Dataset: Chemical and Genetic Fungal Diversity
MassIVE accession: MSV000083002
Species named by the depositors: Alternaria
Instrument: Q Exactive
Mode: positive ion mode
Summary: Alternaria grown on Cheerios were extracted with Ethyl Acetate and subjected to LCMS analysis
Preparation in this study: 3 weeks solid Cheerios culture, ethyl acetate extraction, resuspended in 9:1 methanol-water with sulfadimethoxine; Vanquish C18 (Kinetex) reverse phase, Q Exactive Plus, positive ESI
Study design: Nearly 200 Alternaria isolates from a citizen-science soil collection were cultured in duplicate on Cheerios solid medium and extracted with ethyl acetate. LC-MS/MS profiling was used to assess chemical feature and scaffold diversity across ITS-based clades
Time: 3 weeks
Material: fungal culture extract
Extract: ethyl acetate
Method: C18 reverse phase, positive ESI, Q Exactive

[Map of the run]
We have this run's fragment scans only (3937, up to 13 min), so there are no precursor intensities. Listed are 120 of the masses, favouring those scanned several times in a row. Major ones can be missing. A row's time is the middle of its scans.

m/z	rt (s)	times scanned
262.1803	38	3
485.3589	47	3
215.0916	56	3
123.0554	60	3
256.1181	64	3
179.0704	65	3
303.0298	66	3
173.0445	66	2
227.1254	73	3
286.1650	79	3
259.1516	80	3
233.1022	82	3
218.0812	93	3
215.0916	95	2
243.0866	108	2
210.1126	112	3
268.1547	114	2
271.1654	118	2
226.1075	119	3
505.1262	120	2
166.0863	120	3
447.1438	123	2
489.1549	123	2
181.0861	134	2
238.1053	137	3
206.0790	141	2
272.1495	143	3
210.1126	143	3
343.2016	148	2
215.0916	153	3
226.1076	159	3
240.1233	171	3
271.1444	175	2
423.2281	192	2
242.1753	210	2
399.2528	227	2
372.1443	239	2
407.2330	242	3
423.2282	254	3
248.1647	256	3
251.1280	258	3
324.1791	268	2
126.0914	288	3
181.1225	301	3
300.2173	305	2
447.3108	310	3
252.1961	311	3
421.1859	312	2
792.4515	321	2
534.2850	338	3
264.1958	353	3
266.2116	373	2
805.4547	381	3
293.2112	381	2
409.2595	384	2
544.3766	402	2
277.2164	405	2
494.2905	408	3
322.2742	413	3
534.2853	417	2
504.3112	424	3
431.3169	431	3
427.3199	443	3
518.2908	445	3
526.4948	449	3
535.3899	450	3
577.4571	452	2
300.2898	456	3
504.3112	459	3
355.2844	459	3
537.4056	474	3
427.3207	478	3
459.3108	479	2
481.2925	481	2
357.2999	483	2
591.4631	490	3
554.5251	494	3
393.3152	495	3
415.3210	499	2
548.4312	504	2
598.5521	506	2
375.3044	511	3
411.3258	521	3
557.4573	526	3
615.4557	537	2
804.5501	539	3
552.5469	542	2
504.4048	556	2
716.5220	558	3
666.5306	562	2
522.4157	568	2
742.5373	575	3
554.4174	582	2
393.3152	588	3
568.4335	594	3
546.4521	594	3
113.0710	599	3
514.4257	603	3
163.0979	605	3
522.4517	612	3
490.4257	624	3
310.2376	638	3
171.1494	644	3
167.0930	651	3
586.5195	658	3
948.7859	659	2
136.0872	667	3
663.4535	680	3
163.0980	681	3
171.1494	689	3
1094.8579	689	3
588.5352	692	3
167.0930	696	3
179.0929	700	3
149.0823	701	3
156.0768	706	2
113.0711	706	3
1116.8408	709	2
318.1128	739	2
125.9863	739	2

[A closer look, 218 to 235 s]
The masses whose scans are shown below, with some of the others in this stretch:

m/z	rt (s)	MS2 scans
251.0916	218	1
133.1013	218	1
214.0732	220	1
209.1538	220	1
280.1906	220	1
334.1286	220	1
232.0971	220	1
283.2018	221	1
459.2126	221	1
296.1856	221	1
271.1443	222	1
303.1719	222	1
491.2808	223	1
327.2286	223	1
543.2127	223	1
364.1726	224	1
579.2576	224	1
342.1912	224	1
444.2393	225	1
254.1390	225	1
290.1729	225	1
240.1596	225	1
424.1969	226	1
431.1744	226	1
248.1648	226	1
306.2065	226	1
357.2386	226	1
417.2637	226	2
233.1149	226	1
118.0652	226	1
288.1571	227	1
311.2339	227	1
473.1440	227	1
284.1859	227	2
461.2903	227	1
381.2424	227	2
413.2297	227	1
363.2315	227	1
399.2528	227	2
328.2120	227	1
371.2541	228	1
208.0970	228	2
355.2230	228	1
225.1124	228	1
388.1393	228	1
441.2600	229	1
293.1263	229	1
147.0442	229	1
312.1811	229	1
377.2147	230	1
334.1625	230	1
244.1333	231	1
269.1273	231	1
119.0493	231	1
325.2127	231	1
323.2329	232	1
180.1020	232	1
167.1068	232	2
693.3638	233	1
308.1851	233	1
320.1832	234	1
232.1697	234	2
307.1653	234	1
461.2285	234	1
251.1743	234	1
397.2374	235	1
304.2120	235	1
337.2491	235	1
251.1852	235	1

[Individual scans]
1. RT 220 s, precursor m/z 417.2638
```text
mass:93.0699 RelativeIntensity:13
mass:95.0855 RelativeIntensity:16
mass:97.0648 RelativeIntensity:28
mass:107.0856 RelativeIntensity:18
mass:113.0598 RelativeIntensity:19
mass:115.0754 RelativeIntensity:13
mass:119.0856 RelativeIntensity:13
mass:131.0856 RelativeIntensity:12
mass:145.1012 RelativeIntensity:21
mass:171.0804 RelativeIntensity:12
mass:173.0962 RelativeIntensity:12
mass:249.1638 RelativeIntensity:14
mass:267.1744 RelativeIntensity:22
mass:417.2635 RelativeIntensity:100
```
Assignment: Composition C25H37O5+; not identified further.
Annotated peaks:
93.0699: C7H9+
95.0855: C7H11+
97.0648: C6H9O+
107.0856: C8H11+
113.0598: C6H9O2+
115.0754: C6H11O2+
119.0856: C9H11+
131.0856: C10H11+
145.1012: C11H13+
171.0804: C12H11O+
173.0962: C12H13O+
267.1744: C19H23O+
417.2635: precursor

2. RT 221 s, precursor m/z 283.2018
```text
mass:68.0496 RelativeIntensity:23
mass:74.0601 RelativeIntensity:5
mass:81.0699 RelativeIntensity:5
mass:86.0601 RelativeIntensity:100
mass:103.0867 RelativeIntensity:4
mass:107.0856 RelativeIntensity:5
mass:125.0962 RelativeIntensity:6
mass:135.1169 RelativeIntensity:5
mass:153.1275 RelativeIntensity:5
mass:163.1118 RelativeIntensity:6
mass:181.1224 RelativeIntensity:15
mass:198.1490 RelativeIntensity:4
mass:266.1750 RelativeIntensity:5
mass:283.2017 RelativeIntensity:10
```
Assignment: Composition C15H27N2O3+; not identified further.
Annotated peaks:
68.0496: C4H6N+
74.0601: C3H8NO+
81.0699: C6H9+
86.0601: C4H8NO+
103.0867: C4H11N2O+
107.0856: C8H11+
125.0962: C8H13O+
135.1169: C10H15+
153.1275: C10H17O+
163.1118: C11H15O+
181.1224: C11H17O2+
266.1750: C15H24NO3+
283.2017: precursor

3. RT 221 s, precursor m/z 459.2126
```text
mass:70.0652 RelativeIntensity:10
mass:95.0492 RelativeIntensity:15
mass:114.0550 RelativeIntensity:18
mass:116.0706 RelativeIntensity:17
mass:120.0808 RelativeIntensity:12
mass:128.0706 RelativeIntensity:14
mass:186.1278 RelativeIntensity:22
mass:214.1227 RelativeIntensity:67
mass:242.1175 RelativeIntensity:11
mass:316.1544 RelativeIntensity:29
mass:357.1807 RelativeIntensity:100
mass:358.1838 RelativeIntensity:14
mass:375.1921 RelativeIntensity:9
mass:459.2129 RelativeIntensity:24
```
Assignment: C24H31N2O7+; most likely C24H30N2O7 as [M+H]+. No structure assigned.
Annotated peaks:
70.0652: C4H8N+
95.0492: C6H7O+
114.0550: C5H8NO2+
116.0706: C5H10NO2+
120.0808: C8H10N+
128.0706: C6H10NO2+
186.1278: C13H16N+
214.1227: C14H16NO+
242.1175: C15H16NO2+
316.1544: C18H22NO4+
357.1807: C20H25N2O4+
375.1921: C20H27N2O5+
459.2129: precursor

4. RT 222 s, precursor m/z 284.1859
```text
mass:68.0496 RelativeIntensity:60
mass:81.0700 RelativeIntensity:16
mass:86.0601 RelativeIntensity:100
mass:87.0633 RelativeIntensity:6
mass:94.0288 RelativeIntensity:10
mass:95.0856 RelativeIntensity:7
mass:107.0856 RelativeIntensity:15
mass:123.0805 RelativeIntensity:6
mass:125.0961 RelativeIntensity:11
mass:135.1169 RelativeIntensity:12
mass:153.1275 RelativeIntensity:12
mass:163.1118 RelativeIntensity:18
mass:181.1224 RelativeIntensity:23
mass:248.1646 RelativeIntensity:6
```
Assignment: Composition C15H26NO4+; not identified further.
Annotated peaks:
68.0496: C4H6N+
81.0700: C6H9+
86.0601: C4H8NO+
94.0288: C5H4NO+
95.0856: C7H11+
107.0856: C8H11+
123.0805: C8H11O+
125.0961: C8H13O+
135.1169: C10H15+
153.1275: C10H17O+
163.1118: C11H15O+
181.1224: C11H17O2+
248.1646: C15H22NO2+

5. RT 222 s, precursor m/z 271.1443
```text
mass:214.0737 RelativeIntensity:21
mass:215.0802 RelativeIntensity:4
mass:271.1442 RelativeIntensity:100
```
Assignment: [M+H]+ of C16H18N2O2, probably Quinolactacin A, CCC(C)C1N=C(O)c2c1n(C)c1ccccc1c2=O.
Candidates for C16H18N2O2 [M+H]+, with the chance of each:
Quinolactacin A, CCC(C)C1N=C(O)c2c1n(C)c1ccccc1c2=O 0.89
Quinolactacin E, CC(C)CC1NC(=O)c2c1n(C)c1ccccc1c2=O 0.03
other 0.08
Annotated peaks:
214.0737: C12H10N2O2+•
271.1442: precursor

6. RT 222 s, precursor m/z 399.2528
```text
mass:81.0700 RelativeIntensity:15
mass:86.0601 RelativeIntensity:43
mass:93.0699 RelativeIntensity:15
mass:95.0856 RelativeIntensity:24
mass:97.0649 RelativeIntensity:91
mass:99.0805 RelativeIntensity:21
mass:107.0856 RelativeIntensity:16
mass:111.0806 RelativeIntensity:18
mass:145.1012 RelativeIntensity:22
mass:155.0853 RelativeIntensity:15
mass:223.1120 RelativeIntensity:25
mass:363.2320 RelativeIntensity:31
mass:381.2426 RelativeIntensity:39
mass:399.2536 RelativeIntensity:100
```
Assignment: Losses from the precursor: H2O to 381.2426, 2 H2O to 363.2320. By mass alone: 155.0853 C12H11+, 145.1012 C11H13+, 111.0806 C7H11O+, 107.0856 C8H11+, 99.0805 C6H11O+, 97.0649 C6H9O+, 95.0856 C7H11+, 93.0699 C7H9+, 86.0601 C4H8NO+, 81.0700 C6H9+.

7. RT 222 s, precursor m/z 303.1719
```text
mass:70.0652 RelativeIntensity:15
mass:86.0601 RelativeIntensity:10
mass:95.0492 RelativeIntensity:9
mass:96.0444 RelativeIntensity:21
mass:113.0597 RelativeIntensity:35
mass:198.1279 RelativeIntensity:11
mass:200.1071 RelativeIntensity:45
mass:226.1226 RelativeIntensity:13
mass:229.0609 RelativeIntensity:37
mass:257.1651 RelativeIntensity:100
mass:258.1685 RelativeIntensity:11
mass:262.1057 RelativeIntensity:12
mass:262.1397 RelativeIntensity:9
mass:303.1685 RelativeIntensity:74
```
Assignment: By mass alone: 113.0597 C6H9O2+, 96.0444 C5H6NO+, 95.0492 C6H7O+, 86.0601 C4H8NO+, 70.0652 C4H8N+.

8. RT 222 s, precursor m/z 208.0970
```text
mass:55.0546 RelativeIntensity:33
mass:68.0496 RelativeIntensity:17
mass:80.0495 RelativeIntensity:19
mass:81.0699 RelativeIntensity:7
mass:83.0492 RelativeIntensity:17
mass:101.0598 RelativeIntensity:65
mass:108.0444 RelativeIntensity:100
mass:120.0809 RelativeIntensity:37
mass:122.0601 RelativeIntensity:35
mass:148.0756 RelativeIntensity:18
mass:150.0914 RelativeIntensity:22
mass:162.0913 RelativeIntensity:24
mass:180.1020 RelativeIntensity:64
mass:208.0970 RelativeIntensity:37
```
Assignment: Composition C11H14NO3+; not identified further.
Candidates, with the chance of each:
5-[2-formyl-5-(hydroxymethyl)pyrrol-1-yl]pentanoic acid, O=Cc1ccc(CO)n1CCCCC(=O)O as [M+H-H2O]+ (in silico) 0.06
CC(C)C1C(=O)OCc2ccc(C=O)n21 as [M+H]+ 0.06
CC(CC(=O)O)Cn1c(C=O)ccc1CO as [M+H-H2O]+ (in silico) 0.03
other 0.85
Annotated peaks:
55.0546: C4H7+
68.0496: C4H6N+
80.0495: C5H6N+
81.0699: C6H9+
83.0492: C5H7O+
101.0598: C5H9O2+
108.0444: C6H6NO+
120.0809: C8H10N+
122.0601: C7H8NO+
148.0756: C9H10NO+
150.0914: C9H12NO+
162.0913: C10H12NO+
180.1020: C10H14NO2+
208.0970: precursor

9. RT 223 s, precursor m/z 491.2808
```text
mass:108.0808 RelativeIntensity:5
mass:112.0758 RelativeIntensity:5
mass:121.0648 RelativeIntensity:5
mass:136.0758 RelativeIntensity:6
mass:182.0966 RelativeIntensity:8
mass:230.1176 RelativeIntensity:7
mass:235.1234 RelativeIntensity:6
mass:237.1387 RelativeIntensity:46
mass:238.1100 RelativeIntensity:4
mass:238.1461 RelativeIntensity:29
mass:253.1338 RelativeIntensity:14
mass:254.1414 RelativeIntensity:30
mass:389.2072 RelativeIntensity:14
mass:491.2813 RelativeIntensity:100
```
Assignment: C32H35N4O+; most likely C32H34N4O as [M+H]+. No structure assigned.
Candidates for C32H34N4O [M+H]+, with the chance of each:
c1ccc2nc(C3C(OC4C5CCN(CC5)C4c4ccc5ccccc5n4)C4CCN3CC4)ccc2c1 0.19
CC=CC=Cc1nc(-c2ccccc2O)c(C2(C)c3ccc(N(C)C)cc3-c3cc(N(C)C)ccc32)[nH]1 0.03
other 0.78
Annotated peaks:
108.0808: C7H10N+
112.0758: C6H10NO+
121.0648: C8H9O+
136.0758: C8H10NO+
182.0966: C13H12N+
235.1234: C16H15N2+
237.1387: C16H17N2+
238.1461: C16H18N2+•
253.1338: C16H17N2O+
254.1414: C16H18N2O+•
491.2813: precursor

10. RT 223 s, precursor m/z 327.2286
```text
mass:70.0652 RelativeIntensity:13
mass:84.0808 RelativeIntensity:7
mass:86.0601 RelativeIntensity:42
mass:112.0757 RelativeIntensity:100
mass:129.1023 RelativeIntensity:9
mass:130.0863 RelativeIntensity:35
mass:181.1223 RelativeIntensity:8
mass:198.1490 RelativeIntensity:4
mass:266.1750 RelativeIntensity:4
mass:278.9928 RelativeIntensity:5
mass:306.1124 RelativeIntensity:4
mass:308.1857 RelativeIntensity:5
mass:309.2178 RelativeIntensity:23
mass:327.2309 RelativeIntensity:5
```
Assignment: Losses from the precursor: H2O to 309.2178. Tentative formulas, best first: C17H31N2O4+ 0.79. Assuming C17H31N2O4+: fragments: 309.2178 C17H29N2O3+, 266.1750 C15H24NO3+, 181.1223 C11H17O2+, 130.0863 C6H12NO2+, 129.1023 C6H13N2O+, 112.0757 C6H10NO+, 86.0601 C4H8NO+, 84.0808 C5H10N+, 70.0652 C4H8N+. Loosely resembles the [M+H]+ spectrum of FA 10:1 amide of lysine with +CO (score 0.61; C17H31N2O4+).

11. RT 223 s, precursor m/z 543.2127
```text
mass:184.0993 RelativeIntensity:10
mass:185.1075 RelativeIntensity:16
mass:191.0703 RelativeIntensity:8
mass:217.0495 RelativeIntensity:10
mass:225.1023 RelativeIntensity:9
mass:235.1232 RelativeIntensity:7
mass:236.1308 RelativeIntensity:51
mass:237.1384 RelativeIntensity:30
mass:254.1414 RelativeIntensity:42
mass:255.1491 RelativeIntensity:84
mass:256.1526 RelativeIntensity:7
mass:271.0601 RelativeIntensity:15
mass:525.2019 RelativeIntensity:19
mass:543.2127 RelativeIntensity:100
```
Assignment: Losses from the precursor: H2O to 525.2019. Tentative formulas, best first: C31H31N2O7+ 0.88. Top candidate: [M+H]+ of C31H30N2O7. Assuming C31H31N2O7+: fragment formulas: 525.2019 C31H29N2O6+, 271.0601 C15H11O5+, 255.1491 C16H19N2O+, 237.1384 C16H17N2+, 235.1232 C16H15N2+, 225.1023 C14H13N2O+, 217.0495 C12H9O4+, 191.0703 C11H11O3+, 185.1075 C12H13N2+.

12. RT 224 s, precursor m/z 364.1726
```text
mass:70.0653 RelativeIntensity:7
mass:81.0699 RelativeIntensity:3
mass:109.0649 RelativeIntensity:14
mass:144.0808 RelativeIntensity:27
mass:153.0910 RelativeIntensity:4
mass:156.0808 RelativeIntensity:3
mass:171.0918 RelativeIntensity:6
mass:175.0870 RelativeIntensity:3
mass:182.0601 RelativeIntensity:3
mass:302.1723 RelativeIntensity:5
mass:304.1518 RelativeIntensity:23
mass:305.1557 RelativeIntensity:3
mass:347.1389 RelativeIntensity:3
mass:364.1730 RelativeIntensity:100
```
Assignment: C17H27NNaO6+; most likely C17H27NO6 as [M+Na]+. No structure assigned. Another ion of the same compound would help confirm this.
Annotated peaks:
70.0653: C4H8N+
81.0699: C6H9+
109.0649: C7H9O+
144.0808: C10H10N+
153.0910: C9H13O2+
156.0808: C11H10N+
182.0601: C12H8NO+
302.1723: C16H25NNaO3+
304.1518: C15H23NNaO4+
364.1730: precursor

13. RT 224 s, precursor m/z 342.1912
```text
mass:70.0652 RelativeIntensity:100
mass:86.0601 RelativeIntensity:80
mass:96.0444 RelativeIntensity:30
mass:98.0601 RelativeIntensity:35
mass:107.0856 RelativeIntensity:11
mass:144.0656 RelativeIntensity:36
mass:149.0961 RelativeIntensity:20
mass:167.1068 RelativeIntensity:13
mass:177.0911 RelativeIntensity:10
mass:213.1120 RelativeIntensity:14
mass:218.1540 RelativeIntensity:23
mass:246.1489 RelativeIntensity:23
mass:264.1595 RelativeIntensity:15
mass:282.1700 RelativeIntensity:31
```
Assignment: Elutes with scan 12, and the two masses fit one molecule, C17H27NO6, as [M+Na]+ there and [M+H]+ here. So this ion is probably C17H28NO6+.
Annotated peaks:
70.0652: C4H8N+
86.0601: C4H8NO+
96.0444: C5H6NO+
98.0601: C5H8NO+
107.0856: C8H11+
144.0656: C6H10NO3+
149.0961: C10H13O+
167.1068: C10H15O2+
177.0911: C11H13O2+
213.1120: C11H17O4+
218.1540: C14H20NO+
246.1489: C15H20NO2+
264.1595: C15H22NO3+
282.1700: C15H24NO4+

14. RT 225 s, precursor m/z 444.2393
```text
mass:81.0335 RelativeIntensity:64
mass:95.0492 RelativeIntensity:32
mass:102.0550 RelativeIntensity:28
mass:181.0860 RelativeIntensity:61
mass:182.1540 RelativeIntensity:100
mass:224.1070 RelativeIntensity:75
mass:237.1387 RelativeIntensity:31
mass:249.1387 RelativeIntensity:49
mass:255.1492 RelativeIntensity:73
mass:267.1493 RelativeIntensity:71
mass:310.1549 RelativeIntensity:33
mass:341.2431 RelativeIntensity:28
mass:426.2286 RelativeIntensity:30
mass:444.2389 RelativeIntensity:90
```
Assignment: Losses from the precursor: H2O to 426.2286. By mass alone: 102.0550 C4H8NO2+, 95.0492 C6H7O+, 81.0335 C5H5O+.

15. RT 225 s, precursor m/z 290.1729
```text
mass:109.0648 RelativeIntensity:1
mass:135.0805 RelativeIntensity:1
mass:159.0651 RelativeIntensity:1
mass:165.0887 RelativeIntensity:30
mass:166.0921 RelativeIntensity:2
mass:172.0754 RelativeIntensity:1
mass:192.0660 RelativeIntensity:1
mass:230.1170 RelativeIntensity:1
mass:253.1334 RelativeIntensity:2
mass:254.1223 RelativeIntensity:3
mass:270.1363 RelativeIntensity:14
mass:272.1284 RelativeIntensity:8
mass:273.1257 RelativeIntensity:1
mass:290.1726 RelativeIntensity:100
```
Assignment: Ion formula probably C15H25NNaO3+.
Annotated peaks:
109.0648: C7H9O+
165.0887: C8H14NaO2+
290.1726: precursor

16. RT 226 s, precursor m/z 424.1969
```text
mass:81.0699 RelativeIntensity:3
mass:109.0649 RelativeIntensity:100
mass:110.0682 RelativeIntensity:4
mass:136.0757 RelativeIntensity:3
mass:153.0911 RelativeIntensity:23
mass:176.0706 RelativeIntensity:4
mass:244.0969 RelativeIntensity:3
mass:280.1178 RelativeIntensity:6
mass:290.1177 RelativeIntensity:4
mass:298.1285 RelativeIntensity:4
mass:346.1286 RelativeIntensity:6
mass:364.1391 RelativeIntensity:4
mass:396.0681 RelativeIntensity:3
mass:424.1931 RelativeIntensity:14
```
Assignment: Ion formula probably C21H30NO8+.
Annotated peaks:
109.0649: C7H9O+
153.0911: C9H13O2+
280.1178: C14H18NO5+
298.1285: C14H20NO6+
346.1286: C18H20NO6+
364.1391: C18H22NO7+
424.1931: precursor

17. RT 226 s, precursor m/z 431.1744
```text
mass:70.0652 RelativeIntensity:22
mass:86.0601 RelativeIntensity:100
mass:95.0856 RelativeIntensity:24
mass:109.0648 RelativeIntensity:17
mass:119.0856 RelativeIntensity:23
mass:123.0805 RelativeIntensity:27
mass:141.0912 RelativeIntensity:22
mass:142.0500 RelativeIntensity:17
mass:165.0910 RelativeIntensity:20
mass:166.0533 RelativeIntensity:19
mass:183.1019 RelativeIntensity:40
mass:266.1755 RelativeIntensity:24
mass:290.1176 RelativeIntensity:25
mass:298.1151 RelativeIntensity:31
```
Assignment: By mass alone: 142.0500 C6H8NO3+, 141.0912 C8H13O2+, 123.0805 C8H11O+, 119.0856 C9H11+, 109.0648 C7H9O+, 95.0856 C7H11+, 86.0601 C4H8NO+, 70.0652 C4H8N+. Possible markers: 70.0652 (proline immonium).

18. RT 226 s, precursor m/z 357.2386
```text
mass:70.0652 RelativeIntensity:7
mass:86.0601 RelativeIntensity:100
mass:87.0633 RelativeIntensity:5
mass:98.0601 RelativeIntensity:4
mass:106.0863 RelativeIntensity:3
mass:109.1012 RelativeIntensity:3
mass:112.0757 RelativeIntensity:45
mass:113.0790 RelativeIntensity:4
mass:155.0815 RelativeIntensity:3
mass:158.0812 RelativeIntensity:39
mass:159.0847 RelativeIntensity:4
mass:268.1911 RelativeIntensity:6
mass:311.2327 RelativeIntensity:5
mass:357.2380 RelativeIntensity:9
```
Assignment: Ion formula probably C18H33N2O5+.
Annotated peaks:
70.0652: C4H8N+
86.0601: C4H8NO+
112.0757: C6H10NO+
158.0812: C7H12NO3+
268.1911: C15H26NO3+
311.2327: C17H31N2O3+
357.2380: precursor

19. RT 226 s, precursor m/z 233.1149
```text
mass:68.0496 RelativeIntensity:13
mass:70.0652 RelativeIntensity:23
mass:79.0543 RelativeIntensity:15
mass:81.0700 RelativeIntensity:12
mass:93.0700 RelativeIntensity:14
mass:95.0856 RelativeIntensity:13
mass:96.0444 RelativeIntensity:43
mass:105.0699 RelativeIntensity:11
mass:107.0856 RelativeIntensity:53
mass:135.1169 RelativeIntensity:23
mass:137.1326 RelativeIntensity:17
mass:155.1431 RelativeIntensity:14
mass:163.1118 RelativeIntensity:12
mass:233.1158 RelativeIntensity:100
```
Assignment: By mass alone: 163.1118 C11H15O+, 137.1326 C10H17+, 135.1169 C10H15+, 107.0856 C8H11+, 105.0699 C8H9+, 96.0444 C5H6NO+, 95.0856 C7H11+, 93.0700 C7H9+, 81.0700 C6H9+, 79.0543 C6H7+, 70.0652 C4H8N+, 68.0496 C4H6N+. Possible markers: 70.0652 (proline immonium).

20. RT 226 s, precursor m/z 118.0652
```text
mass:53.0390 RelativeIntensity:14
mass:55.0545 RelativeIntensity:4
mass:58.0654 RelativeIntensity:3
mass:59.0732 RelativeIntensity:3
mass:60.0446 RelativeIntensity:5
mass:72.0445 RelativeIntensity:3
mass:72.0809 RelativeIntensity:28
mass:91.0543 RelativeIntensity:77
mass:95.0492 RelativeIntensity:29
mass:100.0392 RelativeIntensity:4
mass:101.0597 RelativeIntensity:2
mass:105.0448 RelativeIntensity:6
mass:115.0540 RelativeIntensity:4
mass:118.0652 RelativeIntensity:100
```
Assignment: Composition C8H8N+; not identified further. Possibly formed in the source.
Annotated peaks:
53.0390: C4H5+
91.0543: C7H7+
118.0652: precursor

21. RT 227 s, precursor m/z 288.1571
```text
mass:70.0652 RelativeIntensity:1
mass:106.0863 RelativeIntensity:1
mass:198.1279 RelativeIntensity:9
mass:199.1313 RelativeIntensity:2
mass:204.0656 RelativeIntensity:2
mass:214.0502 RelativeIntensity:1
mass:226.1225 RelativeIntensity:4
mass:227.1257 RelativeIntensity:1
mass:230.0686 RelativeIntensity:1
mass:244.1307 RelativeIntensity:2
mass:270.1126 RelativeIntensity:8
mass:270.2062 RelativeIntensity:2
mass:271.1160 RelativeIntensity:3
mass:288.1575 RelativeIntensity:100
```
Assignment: Ion formula probably C15H23NNaO3+.

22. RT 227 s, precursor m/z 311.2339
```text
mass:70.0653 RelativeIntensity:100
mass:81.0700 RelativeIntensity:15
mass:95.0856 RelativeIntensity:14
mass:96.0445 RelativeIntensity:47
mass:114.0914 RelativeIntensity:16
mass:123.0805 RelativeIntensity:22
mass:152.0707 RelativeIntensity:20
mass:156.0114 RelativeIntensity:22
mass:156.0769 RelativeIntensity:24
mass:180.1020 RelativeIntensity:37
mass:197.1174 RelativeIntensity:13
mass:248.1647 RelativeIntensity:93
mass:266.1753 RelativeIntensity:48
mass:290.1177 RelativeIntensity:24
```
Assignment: Losses from the precursor: C2H7N to 266.1753. By mass alone: 152.0707 C8H10NO2+, 123.0805 C8H11O+, 114.0914 C6H12NO+, 96.0445 C5H6NO+, 95.0856 C7H11+, 81.0700 C6H9+, 70.0653 C4H8N+. Possible markers: 70.0653 (proline immonium).

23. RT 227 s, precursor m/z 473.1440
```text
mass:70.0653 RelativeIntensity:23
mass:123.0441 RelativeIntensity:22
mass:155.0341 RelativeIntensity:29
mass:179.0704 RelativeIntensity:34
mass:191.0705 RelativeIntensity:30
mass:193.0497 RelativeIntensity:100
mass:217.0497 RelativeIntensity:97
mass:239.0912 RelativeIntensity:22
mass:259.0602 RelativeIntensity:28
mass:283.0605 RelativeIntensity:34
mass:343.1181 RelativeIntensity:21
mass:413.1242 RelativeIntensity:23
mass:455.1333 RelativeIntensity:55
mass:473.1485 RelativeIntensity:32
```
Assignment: The ion is best explained as C24H25O10+.
Annotated peaks:
123.0441: C7H7O2+
155.0341: C7H7O4+
179.0704: C10H11O3+
191.0705: C11H11O3+
193.0497: C10H9O4+
217.0497: C12H9O4+
239.0912: C12H15O5+
259.0602: C14H11O5+
283.0605: C16H11O5+
343.1181: C19H19O6+
413.1242: C22H21O8+
455.1333: C24H23O9+
473.1485: precursor

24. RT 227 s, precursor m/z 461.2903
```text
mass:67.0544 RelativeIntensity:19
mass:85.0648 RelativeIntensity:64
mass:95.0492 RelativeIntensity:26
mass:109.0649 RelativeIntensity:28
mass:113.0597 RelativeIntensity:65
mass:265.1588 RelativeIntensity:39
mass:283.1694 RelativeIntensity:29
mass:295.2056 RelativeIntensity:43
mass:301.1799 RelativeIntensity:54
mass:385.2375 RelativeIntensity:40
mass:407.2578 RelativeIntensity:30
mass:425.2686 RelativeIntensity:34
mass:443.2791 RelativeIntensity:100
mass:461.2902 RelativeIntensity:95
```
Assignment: Composition C27H41O6+; not identified further.
Annotated peaks:
67.0544: C5H7+
85.0648: C5H9O+
95.0492: C6H7O+
109.0649: C7H9O+
113.0597: C6H9O2+
283.1694: C19H23O2+
295.2056: C21H27O+
301.1799: C19H25O3+
385.2375: C24H33O4+
407.2578: C27H35O3+
425.2686: C27H37O4+
443.2791: C27H39O5+
461.2902: precursor

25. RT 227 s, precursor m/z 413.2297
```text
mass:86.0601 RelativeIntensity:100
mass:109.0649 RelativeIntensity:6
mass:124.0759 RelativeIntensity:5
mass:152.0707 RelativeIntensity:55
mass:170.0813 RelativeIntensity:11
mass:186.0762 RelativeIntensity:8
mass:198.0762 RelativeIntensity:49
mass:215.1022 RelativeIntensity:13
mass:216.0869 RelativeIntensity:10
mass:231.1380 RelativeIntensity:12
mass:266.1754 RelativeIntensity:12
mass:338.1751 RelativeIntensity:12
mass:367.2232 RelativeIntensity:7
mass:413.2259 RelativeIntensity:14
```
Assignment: Ion formula probably C21H29N6O3+.
Annotated peaks:
86.0601: C4H8NO+
109.0649: C7H9O+
124.0759: C7H10NO+
152.0707: C8H10NO2+
170.0813: C8H12NO3+
215.1022: C7H13N5O3+•
231.1380: C15H19O2+
266.1754: C15H24NO3+
367.2232: C20H27N6O+
413.2259: precursor

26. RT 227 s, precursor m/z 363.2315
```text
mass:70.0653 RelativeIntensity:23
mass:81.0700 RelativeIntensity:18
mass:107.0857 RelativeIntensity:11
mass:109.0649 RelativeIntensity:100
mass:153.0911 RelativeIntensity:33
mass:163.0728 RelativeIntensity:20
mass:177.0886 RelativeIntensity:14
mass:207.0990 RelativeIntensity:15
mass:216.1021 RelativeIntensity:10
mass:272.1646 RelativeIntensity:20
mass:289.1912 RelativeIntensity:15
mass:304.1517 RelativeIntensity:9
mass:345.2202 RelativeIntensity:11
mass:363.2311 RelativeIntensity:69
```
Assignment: Losses from the precursor: H2O to 345.2202. By mass alone: 153.0911 C9H13O2+, 109.0649 C7H9O+, 107.0857 C8H11+, 81.0700 C6H9+, 70.0653 C4H8N+. Possible markers: 70.0653 (proline immonium).

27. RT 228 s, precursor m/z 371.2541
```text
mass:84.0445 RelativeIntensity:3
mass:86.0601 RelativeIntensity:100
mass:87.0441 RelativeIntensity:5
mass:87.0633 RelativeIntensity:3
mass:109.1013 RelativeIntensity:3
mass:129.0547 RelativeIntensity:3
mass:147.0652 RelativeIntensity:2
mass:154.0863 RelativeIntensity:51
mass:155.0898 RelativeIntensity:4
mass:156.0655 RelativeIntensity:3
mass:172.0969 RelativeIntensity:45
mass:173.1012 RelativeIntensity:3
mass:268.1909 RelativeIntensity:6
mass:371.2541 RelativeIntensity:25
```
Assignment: Ion formula probably C19H35N2O5+.
Annotated peaks:
86.0601: C4H8NO+
87.0441: C4H7O2+
154.0863: C8H12NO2+
172.0969: C8H14NO3+
268.1909: C15H26NO3+
371.2541: precursor

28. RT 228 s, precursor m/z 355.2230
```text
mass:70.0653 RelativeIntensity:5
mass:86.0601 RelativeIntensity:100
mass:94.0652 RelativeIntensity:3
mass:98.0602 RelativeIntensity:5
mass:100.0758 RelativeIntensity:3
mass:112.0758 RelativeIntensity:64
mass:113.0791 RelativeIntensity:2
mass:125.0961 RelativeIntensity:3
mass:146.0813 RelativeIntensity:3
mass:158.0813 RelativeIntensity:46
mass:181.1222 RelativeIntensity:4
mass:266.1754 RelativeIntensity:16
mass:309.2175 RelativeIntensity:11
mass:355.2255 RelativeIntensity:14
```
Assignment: Ion formula probably C18H31N2O5+.
Annotated peaks:
70.0653: C4H8N+
86.0601: C4H8NO+
98.0602: C5H8NO+
112.0758: C6H10NO+
158.0813: C7H12NO3+
181.1222: C11H17O2+
266.1754: C15H24NO3+
309.2175: C17H29N2O3+
355.2255: precursor

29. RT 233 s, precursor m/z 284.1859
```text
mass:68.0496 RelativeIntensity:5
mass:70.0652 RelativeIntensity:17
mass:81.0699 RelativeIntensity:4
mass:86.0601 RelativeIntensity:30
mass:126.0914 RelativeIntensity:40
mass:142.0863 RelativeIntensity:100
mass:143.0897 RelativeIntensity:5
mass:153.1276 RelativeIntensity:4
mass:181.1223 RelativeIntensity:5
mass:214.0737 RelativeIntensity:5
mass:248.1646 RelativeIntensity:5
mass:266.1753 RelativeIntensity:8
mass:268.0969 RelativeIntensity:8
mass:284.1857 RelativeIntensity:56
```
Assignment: Composition C15H26NO4+; not identified further.
Annotated peaks:
68.0496: C4H6N+
70.0652: C4H8N+
86.0601: C4H8NO+
126.0914: C7H12NO+
142.0863: C7H12NO2+
181.1223: C11H17O2+
248.1646: C15H22NO2+
266.1753: C15H24NO3+
284.1857: precursor

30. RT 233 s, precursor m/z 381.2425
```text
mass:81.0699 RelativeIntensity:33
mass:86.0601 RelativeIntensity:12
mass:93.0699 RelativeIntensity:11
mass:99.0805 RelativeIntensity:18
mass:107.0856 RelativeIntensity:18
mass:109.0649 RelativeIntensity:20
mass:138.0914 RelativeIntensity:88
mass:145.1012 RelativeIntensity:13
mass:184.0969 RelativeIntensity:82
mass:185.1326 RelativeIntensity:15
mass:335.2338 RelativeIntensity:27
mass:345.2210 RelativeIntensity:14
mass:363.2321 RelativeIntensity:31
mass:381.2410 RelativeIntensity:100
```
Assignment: Ion formula probably C25H33O3+.

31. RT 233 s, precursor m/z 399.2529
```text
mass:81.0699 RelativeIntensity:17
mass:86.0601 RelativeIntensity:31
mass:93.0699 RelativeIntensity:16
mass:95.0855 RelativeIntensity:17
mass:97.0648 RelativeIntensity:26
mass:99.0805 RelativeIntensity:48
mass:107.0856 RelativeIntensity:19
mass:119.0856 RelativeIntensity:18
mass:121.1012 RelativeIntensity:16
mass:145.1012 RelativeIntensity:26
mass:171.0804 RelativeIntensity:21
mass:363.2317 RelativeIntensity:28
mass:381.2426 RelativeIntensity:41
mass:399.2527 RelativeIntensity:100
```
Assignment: Losses from the precursor: H2O to 381.2426, 2 H2O to 363.2317. By mass alone: 145.1012 C11H13+, 121.1012 C9H13+, 119.0856 C9H11+, 107.0856 C8H11+, 99.0805 C6H11O+, 97.0648 C6H9O+, 95.0855 C7H11+, 93.0699 C7H9+, 86.0601 C4H8NO+, 81.0699 C6H9+.

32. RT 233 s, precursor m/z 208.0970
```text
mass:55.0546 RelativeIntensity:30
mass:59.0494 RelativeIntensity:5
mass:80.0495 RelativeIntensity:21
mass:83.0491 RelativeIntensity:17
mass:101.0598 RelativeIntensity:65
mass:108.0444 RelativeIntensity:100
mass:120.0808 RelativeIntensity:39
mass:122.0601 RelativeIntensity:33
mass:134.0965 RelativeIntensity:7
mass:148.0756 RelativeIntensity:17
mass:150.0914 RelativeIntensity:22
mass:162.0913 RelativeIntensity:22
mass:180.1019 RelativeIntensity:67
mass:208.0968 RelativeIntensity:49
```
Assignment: Composition C11H14NO3+; not identified further.
Candidates, with the chance of each:
5-[2-formyl-5-(hydroxymethyl)pyrrol-1-yl]pentanoic acid, O=Cc1ccc(CO)n1CCCCC(=O)O as [M+H-H2O]+ (in silico) 0.06
CC(C)C1C(=O)OCc2ccc(C=O)n21 as [M+H]+ 0.06
CC(CC(=O)O)Cn1c(C=O)ccc1CO as [M+H-H2O]+ (in silico) 0.03
other 0.85
Annotated peaks:
55.0546: C4H7+
59.0494: C3H7O+
80.0495: C5H6N+
83.0491: C5H7O+
101.0598: C5H9O2+
108.0444: C6H6NO+
120.0808: C8H10N+
122.0601: C7H8NO+
134.0965: C9H12N+
148.0756: C9H10NO+
150.0914: C9H12NO+
162.0913: C10H12NO+
180.1019: C10H14NO2+
208.0968: precursor

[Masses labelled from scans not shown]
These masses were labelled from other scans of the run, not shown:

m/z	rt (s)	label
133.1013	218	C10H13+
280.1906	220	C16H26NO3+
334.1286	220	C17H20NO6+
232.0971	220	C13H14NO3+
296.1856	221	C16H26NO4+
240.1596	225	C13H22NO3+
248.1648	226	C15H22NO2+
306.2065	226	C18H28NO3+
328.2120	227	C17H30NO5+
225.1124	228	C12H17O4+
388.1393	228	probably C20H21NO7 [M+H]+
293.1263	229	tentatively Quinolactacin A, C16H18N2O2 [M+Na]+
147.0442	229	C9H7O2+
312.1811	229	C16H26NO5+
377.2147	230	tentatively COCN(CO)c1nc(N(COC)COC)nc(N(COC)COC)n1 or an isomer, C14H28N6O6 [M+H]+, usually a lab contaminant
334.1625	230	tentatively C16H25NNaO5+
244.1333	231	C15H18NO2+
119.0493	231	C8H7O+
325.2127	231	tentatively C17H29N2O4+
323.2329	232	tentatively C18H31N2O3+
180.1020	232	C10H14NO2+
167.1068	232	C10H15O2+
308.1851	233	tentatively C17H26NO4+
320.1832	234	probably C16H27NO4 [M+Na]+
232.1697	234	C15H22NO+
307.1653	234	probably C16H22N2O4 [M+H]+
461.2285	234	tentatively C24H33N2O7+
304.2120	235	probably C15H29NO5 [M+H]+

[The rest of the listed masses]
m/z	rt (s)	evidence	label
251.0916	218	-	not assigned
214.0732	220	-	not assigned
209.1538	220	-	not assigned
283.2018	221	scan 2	C15H27N2O3+
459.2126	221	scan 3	probably C24H30N2O7 [M+H]+
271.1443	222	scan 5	likely Quinolactacin A, C16H18N2O2 [M+H]+
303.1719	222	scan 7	not assigned
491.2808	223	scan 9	probably C32H34N4O [M+H]+
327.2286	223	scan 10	not assigned
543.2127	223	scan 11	not assigned
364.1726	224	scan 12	probably C17H27NO6 [M+Na]+
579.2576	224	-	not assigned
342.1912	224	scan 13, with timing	probably [M+H]+ of the molecule that gives 364.1726 (C17H27NO6)
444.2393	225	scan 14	not assigned
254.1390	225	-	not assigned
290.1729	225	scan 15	tentatively C15H25NNaO3+
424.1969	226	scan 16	tentatively C21H30NO8+
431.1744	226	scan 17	not assigned
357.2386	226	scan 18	tentatively C18H33N2O5+
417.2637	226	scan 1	C25H37O5+
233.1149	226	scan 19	not assigned
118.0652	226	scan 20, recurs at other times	C8H8N+ (perhaps background, or a peak's tail)
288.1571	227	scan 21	tentatively C15H23NNaO3+
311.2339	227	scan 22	not assigned
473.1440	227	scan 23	C24H25O10+
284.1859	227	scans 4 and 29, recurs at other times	C15H26NO4+ (perhaps background, or a peak's tail)
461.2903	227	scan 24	C27H41O6+
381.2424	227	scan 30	tentatively C25H33O3+
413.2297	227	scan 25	tentatively C21H29N6O3+
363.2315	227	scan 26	not assigned
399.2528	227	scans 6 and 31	not assigned
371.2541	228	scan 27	tentatively C19H35N2O5+
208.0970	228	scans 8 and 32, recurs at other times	C11H14NO3+ (perhaps background, or a peak's tail)
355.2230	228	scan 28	tentatively C18H31N2O5+
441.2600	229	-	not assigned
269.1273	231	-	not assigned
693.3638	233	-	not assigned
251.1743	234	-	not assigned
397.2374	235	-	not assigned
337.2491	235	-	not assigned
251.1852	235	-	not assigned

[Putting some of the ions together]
- At 224 s, 2 masses probably come from one molecule, C17H27NO6: 364.1726 [M+Na]+ and 342.1912 [M+H]+.